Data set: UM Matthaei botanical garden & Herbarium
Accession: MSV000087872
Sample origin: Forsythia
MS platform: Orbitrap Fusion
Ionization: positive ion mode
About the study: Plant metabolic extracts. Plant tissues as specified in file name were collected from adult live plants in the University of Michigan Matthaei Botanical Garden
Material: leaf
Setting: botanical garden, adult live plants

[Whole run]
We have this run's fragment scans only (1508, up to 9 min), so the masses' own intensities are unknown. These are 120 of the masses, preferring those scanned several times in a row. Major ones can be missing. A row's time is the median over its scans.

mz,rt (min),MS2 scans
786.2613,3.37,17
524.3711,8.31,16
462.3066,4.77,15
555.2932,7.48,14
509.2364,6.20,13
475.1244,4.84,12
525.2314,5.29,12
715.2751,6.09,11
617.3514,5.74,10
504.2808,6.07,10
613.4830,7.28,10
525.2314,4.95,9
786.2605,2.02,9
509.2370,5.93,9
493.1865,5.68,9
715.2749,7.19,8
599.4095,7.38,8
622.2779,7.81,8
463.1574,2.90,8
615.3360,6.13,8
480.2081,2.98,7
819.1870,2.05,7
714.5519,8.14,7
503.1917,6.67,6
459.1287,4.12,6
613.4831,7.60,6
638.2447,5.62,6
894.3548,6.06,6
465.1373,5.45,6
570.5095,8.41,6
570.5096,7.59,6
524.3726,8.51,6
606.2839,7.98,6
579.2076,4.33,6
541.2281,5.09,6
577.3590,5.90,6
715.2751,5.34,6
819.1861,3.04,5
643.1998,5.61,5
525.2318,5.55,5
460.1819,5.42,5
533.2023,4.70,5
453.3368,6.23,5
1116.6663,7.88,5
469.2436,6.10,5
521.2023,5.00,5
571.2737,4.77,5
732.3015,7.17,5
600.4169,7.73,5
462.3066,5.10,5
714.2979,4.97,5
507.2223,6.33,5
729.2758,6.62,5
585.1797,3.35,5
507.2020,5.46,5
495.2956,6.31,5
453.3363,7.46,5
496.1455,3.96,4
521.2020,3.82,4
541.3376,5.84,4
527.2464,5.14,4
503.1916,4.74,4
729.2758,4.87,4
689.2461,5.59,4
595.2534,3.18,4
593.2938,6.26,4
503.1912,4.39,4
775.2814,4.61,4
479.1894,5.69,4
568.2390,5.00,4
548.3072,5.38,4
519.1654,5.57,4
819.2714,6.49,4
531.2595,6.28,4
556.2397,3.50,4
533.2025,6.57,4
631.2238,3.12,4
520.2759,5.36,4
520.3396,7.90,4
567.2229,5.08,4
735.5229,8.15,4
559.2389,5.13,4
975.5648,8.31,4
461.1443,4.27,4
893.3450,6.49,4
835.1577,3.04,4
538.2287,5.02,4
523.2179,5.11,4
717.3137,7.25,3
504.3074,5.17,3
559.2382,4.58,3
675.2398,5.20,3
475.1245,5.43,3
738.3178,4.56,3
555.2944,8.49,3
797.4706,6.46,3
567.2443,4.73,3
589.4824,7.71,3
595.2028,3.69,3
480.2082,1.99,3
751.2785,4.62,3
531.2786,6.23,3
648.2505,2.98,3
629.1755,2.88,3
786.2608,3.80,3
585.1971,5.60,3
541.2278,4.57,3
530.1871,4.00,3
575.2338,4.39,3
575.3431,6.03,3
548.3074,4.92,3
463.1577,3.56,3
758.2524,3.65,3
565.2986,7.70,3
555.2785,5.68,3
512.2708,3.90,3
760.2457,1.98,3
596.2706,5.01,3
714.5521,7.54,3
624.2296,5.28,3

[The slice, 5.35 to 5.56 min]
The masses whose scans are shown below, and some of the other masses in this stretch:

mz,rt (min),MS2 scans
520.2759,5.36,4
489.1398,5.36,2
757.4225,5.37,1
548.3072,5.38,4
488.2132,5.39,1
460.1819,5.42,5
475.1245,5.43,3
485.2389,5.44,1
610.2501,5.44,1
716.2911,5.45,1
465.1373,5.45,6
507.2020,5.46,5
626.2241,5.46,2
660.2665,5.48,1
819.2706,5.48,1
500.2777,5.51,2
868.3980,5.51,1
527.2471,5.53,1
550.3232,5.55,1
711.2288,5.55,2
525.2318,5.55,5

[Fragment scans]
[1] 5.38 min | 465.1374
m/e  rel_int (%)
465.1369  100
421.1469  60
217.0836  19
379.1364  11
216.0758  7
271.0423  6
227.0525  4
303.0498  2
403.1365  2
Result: Likely formula C20H26O11 ([M+Na]+, ion C20H26NaO11+).
Possible structures for C20H26O11 [M+Na]+ (probability):
CC=Cc1cc(OC)c(OC2OC(COC(=O)CC(=O)O)C(O)C(O)C2O)c(OC)c1 (in silico): 0.18
something else: 0.82
Assigned peaks:
465.1369: precursor
421.1469: C19H26NaO9+ (loss of CO2)
379.1364: C17H24NaO8+ (loss of C3H2O3)
271.0423: C9H12NaO8+
227.0525: C8H12NaO6+
217.0836: C11H14NaO3+
216.0758: C11H13NaO3+•

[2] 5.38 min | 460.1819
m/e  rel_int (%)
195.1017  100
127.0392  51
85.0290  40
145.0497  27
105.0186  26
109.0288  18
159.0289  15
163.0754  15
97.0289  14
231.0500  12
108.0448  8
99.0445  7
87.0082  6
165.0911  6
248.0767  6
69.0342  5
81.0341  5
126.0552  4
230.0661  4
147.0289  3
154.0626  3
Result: Elutes with scan 1, and the two masses fit one molecule, C20H26O11, as [M+Na]+ there and [M+NH4]+ here. The ion is then C20H30NO11+.
Possible structures for C20H26O11 [M+NH4]+ (probability):
C=CCc1cc(OC)c(OC2OC(COC(=O)CC(=O)O)C(O)C(O)C2O)c(OC)c1 (in silico): 0.11
something else: 0.89
Assigned peaks:
248.0767: C9H14NO7+
231.0500: C9H11O7+
195.1017: C11H15O3+
165.0911: C10H13O2+
163.0754: C10H11O2+
159.0289: C6H7O5+
145.0497: C6H9O4+
127.0392: C6H7O3+
109.0288: C6H5O2+
105.0186: C3H5O4+
99.0445: C5H7O2+
97.0289: C5H5O2+
87.0082: C3H3O3+
85.0290: C4H5O2+
81.0341: C5H5O+
69.0342: C4H5O+

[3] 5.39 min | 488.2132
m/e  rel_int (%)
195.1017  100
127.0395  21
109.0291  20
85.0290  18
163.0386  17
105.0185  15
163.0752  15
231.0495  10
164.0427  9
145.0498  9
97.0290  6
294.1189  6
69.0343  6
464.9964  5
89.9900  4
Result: Likely formula C22H30O11 ([M+NH4]+, ion C22H34NO11+). This scan alone may not settle the call.
Possible structures for C22H30O11 [M+NH4]+ (probability):
C=CCc1ccc(OC2OC(COC(=O)CC(C)(O)CC(=O)O)C(O)C(O)C2O)c(OC)c1 (in silico): 0.12
something else: 0.88
Assigned peaks:
294.1189: C11H20NO8+
195.1017: C11H15O3+
163.0752: C10H11O2+
163.0386: C9H7O3+
145.0498: C6H9O4+
127.0395: C6H7O3+
109.0291: C6H5O2+
105.0185: C3H5O4+
97.0290: C5H5O2+
85.0290: C4H5O2+
69.0343: C4H5O+

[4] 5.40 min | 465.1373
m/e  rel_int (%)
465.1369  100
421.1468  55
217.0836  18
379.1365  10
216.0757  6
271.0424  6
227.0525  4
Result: Likely formula C20H26O11 ([M+Na]+, ion C20H26NaO11+).
Possible structures for C20H26O11 [M+Na]+ (probability):
CC=Cc1cc(OC)c(OC2OC(COC(=O)CC(=O)O)C(O)C(O)C2O)c(OC)c1 (in silico): 0.18
something else: 0.82
Assigned peaks:
465.1369: precursor
421.1468: C19H26NaO9+ (loss of CO2)
379.1365: C17H24NaO8+ (loss of C3H2O3)
271.0424: C9H12NaO8+
227.0525: C8H12NaO6+
217.0836: C11H14NaO3+
216.0757: C11H13NaO3+•

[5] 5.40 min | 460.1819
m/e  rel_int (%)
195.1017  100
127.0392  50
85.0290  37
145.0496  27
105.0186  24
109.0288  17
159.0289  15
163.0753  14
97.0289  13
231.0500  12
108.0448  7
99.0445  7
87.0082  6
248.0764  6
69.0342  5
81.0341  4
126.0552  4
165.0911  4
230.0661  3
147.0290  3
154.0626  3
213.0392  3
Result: Elutes with scan 1, and together they fit one molecule, C20H26O11, as [M+Na]+ there and [M+NH4]+ here. That would make the ion C20H30NO11+.
Possible structures for C20H26O11 [M+NH4]+ (probability):
C=CCc1cc(OC)c(OC2OC(COC(=O)CC(=O)O)C(O)C(O)C2O)c(OC)c1 (in silico): 0.11
something else: 0.89
Assigned peaks:
248.0764: C9H14NO7+
231.0500: C9H11O7+
195.1017: C11H15O3+
163.0753: C10H11O2+
159.0289: C6H7O5+
145.0496: C6H9O4+
127.0392: C6H7O3+
109.0288: C6H5O2+
105.0186: C3H5O4+
99.0445: C5H7O2+
97.0289: C5H5O2+
87.0082: C3H3O3+
85.0290: C4H5O2+
81.0341: C5H5O+
69.0342: C4H5O+

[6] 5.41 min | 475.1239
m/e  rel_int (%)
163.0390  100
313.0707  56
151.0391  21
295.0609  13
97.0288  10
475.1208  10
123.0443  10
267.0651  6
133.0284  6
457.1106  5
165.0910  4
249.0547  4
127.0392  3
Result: Ion formula probably C23H23O11+.
Assigned peaks:
475.1208: precursor
313.0707: C17H13O6+
295.0609: C17H11O5+
267.0651: C16H11O4+
163.0390: C9H7O3+
151.0391: C8H7O3+
133.0284: C8H5O2+
123.0443: C7H7O2+
97.0288: C5H5O2+

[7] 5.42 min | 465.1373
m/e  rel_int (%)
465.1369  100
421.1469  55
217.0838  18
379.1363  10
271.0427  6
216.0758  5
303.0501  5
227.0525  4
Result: Likely formula C20H26O11 ([M+Na]+, ion C20H26NaO11+).
Possible structures for C20H26O11 [M+Na]+ (probability):
CC=Cc1cc(OC)c(OC2OC(COC(=O)CC(=O)O)C(O)C(O)C2O)c(OC)c1 (in silico): 0.18
something else: 0.82
Assigned peaks:
465.1369: precursor
421.1469: C19H26NaO9+ (loss of CO2)
379.1363: C17H24NaO8+ (loss of C3H2O3)
271.0427: C9H12NaO8+
227.0525: C8H12NaO6+
217.0838: C11H14NaO3+

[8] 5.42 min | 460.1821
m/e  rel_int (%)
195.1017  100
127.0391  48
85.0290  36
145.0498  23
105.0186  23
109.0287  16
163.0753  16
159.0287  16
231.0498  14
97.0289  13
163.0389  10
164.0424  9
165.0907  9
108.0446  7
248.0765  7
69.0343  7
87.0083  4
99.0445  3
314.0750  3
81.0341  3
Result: Appears at about the same time as scan 1, and together they fit one molecule, C20H26O11, as [M+Na]+ there and [M+NH4]+ here. The ion is then C20H30NO11+.
Possible structures for C20H26O11 [M+NH4]+ (probability):
C=CCc1cc(OC)c(OC2OC(COC(=O)CC(=O)O)C(O)C(O)C2O)c(OC)c1 (in silico): 0.11
something else: 0.89
Assigned peaks:
248.0765: C9H14NO7+
231.0498: C9H11O7+
195.1017: C11H15O3+
165.0907: C10H13O2+
163.0753: C10H11O2+
163.0389: C9H7O3+
159.0287: C6H7O5+
145.0498: C6H9O4+
127.0391: C6H7O3+
109.0287: C6H5O2+
105.0186: C3H5O4+
97.0289: C5H5O2+
87.0083: C3H3O3+
85.0290: C4H5O2+
69.0343: C4H5O+

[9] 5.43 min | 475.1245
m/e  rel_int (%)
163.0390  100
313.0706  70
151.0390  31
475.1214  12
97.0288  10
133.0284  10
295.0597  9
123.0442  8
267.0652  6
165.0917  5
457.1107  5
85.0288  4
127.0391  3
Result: Ion formula probably C23H23O11+.
Assigned peaks:
475.1214: precursor
313.0706: C17H13O6+
267.0652: C16H11O4+
165.0917: C10H13O2+
163.0390: C9H7O3+
151.0390: C8H7O3+
133.0284: C8H5O2+
123.0442: C7H7O2+
97.0288: C5H5O2+

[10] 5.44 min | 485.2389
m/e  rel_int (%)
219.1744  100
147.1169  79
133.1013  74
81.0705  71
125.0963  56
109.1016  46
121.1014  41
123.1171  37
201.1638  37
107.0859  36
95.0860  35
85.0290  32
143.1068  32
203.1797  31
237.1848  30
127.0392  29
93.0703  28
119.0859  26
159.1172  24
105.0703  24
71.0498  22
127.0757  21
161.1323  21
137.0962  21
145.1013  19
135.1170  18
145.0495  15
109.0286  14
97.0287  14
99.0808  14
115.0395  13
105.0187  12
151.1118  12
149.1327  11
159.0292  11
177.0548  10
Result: Ion formula C24H37O10+; adduct and structure open.
Assigned peaks:
237.1848: C15H25O2+
219.1744: C15H23O+
203.1797: C15H23+
201.1638: C15H21+
177.0548: C10H9O3+
161.1323: C12H17+
159.1172: C12H15+
159.0292: C6H7O5+
151.1118: C10H15O+
149.1327: C11H17+
147.1169: C11H15+
145.1013: C11H13+
145.0495: C6H9O4+
143.1068: C8H15O2+
137.0962: C9H13O+
135.1170: C10H15+
133.1013: C10H13+
127.0757: C7H11O2+
127.0392: C6H7O3+
125.0963: C8H13O+
123.1171: C9H15+
121.1014: C9H13+
119.0859: C9H11+
115.0395: C5H7O3+
109.1016: C8H13+
109.0286: C6H5O2+
107.0859: C8H11+
105.0703: C8H9+
105.0187: C3H5O4+
99.0808: C6H11O+
97.0287: C5H5O2+
95.0860: C7H11+
93.0703: C7H9+
85.0290: C4H5O2+
81.0705: C6H9+
71.0498: C4H7O+

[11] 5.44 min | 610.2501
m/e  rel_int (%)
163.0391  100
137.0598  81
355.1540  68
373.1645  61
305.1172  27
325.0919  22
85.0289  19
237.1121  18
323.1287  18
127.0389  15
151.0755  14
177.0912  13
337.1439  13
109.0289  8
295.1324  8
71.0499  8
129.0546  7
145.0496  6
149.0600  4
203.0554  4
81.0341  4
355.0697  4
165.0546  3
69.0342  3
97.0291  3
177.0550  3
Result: Likely formula C29H36O13 ([M+NH4]+, ion C29H40NO13+).
Possible structures for C29H36O13 [M+NH4]+ (probability):
COc1ccc(CC2COC(=O)C2Cc2ccc(OC3OC(COC(=O)CO)C(O)C(O)C3O)c(OC)c2)cc1OC (in silico): 0.19
something else: 0.81
Assigned peaks:
373.1645: C21H25O6+
355.1540: C21H23O5+
337.1439: C21H21O4+
325.0919: C15H17O8+
323.1287: C20H19O4+
305.1172: C20H17O3+
237.1121: C13H17O4+
177.0912: C11H13O2+
163.0391: C9H7O3+
151.0755: C9H11O2+
149.0600: C9H9O2+
145.0496: C6H9O4+
137.0598: C8H9O2+
129.0546: C6H9O3+
127.0389: C6H7O3+
109.0289: C6H5O2+
85.0289: C4H5O2+
71.0499: C4H7O+

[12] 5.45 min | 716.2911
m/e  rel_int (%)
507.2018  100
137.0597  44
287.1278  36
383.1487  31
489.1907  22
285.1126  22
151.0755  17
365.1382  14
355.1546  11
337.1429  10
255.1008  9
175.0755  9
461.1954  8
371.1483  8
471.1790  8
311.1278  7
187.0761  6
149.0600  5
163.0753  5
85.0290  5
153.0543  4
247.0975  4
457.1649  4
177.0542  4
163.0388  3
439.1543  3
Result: Likely formula C36H42O14 ([M+NH4]+, ion C36H46NO14+). Likely class: 2-arylbenzofuran flavonoids.
Assigned peaks:
507.2018: C29H31O8+
489.1907: C29H29O7+
383.1487: C22H23O6+
365.1382: C22H21O5+
355.1546: C21H23O5+
311.1278: C19H19O4+
287.1278: C17H19O4+
285.1126: C17H17O4+
247.0975: C14H15O4+
187.0761: C12H11O2+
175.0755: C11H11O2+
163.0753: C10H11O2+
153.0543: C8H9O3+
151.0755: C9H11O2+
149.0600: C9H9O2+
137.0597: C8H9O2+
85.0290: C4H5O2+

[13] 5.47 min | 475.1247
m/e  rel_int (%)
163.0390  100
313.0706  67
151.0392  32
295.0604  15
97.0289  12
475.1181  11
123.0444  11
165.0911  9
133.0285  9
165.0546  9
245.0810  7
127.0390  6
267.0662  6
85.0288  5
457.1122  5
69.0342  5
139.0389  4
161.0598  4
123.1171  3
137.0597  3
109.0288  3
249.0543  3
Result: Ion formula probably C23H23O11+.
Assigned peaks:
313.0706: C17H13O6+
295.0604: C17H11O5+
267.0662: C16H11O4+
245.0810: C14H13O4+
165.0911: C10H13O2+
165.0546: C9H9O3+
163.0390: C9H7O3+
151.0392: C8H7O3+
139.0389: C7H7O3+
133.0285: C8H5O2+
127.0390: C6H7O3+
123.0444: C7H7O2+
97.0289: C5H5O2+
85.0288: C4H5O2+
69.0342: C4H5O+

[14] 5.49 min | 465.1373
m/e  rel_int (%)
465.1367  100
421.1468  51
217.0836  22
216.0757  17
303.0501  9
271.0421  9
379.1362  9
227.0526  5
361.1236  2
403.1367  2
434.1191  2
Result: Likely formula C20H26O11 ([M+Na]+, ion C20H26NaO11+).
Possible structures for C20H26O11 [M+Na]+ (probability):
CC=Cc1cc(OC)c(OC2OC(COC(=O)CC(=O)O)C(O)C(O)C2O)c(OC)c1 (in silico): 0.18
something else: 0.82
Assigned peaks:
465.1367: precursor
421.1468: C19H26NaO9+ (loss of CO2)
379.1362: C17H24NaO8+ (loss of C3H2O3)
227.0526: C8H12NaO6+
217.0836: C11H14NaO3+
216.0757: C11H13NaO3+•

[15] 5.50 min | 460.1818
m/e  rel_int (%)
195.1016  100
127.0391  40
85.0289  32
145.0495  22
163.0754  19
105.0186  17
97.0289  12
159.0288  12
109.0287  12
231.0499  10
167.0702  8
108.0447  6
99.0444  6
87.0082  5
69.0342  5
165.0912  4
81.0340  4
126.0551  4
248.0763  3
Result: Elutes with scan 1, and together they fit one molecule, C20H26O11, as [M+Na]+ there and [M+NH4]+ here. The ion is then C20H30NO11+.
Possible structures for C20H26O11 [M+NH4]+ (probability):
C=CCc1cc(OC)c(OC2OC(COC(=O)CC(=O)O)C(O)C(O)C2O)c(OC)c1 (in silico): 0.11
something else: 0.89
Assigned peaks:
231.0499: C9H11O7+
195.1016: C11H15O3+
167.0702: C9H11O3+
163.0754: C10H11O2+
159.0288: C6H7O5+
145.0495: C6H9O4+
127.0391: C6H7O3+
109.0287: C6H5O2+
105.0186: C3H5O4+
99.0444: C5H7O2+
97.0289: C5H5O2+
87.0082: C3H3O3+
85.0289: C4H5O2+
69.0342: C4H5O+

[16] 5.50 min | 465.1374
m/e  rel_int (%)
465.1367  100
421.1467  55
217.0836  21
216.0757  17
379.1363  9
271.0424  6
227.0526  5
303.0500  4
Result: Likely formula C20H26O11 ([M+Na]+, ion C20H26NaO11+).
Possible structures for C20H26O11 [M+Na]+ (probability):
CC=Cc1cc(OC)c(OC2OC(COC(=O)CC(=O)O)C(O)C(O)C2O)c(OC)c1 (in silico): 0.18
something else: 0.82
Assigned peaks:
465.1367: precursor
421.1467: C19H26NaO9+ (loss of CO2)
379.1363: C17H24NaO8+ (loss of C3H2O3)
271.0424: C9H12NaO8+
227.0526: C8H12NaO6+
217.0836: C11H14NaO3+
216.0757: C11H13NaO3+•

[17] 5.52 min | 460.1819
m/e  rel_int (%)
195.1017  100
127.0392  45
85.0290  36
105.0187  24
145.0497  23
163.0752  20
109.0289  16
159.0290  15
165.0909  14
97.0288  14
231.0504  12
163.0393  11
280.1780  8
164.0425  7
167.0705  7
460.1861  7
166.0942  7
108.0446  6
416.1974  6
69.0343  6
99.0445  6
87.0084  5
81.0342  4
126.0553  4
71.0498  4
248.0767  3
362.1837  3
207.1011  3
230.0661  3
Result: Elutes with scan 1, and together they fit one molecule, C20H26O11, as [M+Na]+ there and [M+NH4]+ here. So this ion is probably C20H30NO11+.
Possible structures for C20H26O11 [M+NH4]+ (probability):
C=CCc1cc(OC)c(OC2OC(COC(=O)CC(=O)O)C(O)C(O)C2O)c(OC)c1 (in silico): 0.11
something else: 0.89
Assigned peaks:
460.1861: precursor
231.0504: C9H11O7+
195.1017: C11H15O3+
167.0705: C9H11O3+
165.0909: C10H13O2+
163.0752: C10H11O2+
163.0393: C9H7O3+
159.0290: C6H7O5+
145.0497: C6H9O4+
127.0392: C6H7O3+
109.0289: C6H5O2+
105.0187: C3H5O4+
99.0445: C5H7O2+
97.0288: C5H5O2+
87.0084: C3H3O3+
85.0290: C4H5O2+
69.0343: C4H5O+

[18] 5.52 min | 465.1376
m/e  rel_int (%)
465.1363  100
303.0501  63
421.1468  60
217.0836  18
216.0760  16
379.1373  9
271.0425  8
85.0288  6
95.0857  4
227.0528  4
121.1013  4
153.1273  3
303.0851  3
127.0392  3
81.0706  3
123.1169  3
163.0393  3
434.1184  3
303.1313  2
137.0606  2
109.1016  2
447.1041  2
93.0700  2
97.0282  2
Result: Precursor loses C3H2O3 to 379.1373. Fragments with one fitting formula: 121.1013 C9H13+, 95.0857 C7H11+, 85.0288 C4H5O2+.

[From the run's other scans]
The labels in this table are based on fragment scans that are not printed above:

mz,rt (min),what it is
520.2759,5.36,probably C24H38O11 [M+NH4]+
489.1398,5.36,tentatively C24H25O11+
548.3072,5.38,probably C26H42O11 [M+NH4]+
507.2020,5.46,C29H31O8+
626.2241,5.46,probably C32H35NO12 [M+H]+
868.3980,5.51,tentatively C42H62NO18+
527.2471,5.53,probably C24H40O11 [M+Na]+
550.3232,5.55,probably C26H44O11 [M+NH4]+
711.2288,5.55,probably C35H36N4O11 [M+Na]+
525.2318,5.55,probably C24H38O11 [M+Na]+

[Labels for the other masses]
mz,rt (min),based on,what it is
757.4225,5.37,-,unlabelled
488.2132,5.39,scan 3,probably C22H30O11 [M+NH4]+
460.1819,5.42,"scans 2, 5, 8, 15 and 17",probably C20H26O11 [M+NH4]+
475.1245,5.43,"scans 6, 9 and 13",tentatively C23H23O11+
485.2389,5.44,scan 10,C24H37O10+
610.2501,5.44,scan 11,probably C29H36O13 [M+NH4]+
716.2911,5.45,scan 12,probably C36H42O14 [M+NH4]+
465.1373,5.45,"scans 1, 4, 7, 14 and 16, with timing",probably [M+Na]+ of the molecule that gives 460.1819 (C20H26O11)
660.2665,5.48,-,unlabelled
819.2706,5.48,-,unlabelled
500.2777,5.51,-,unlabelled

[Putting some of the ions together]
- At 5.42 min, 2 masses probably come from one molecule, C20H26O11: 460.1819 [M+NH4]+ and 465.1373 [M+Na]+.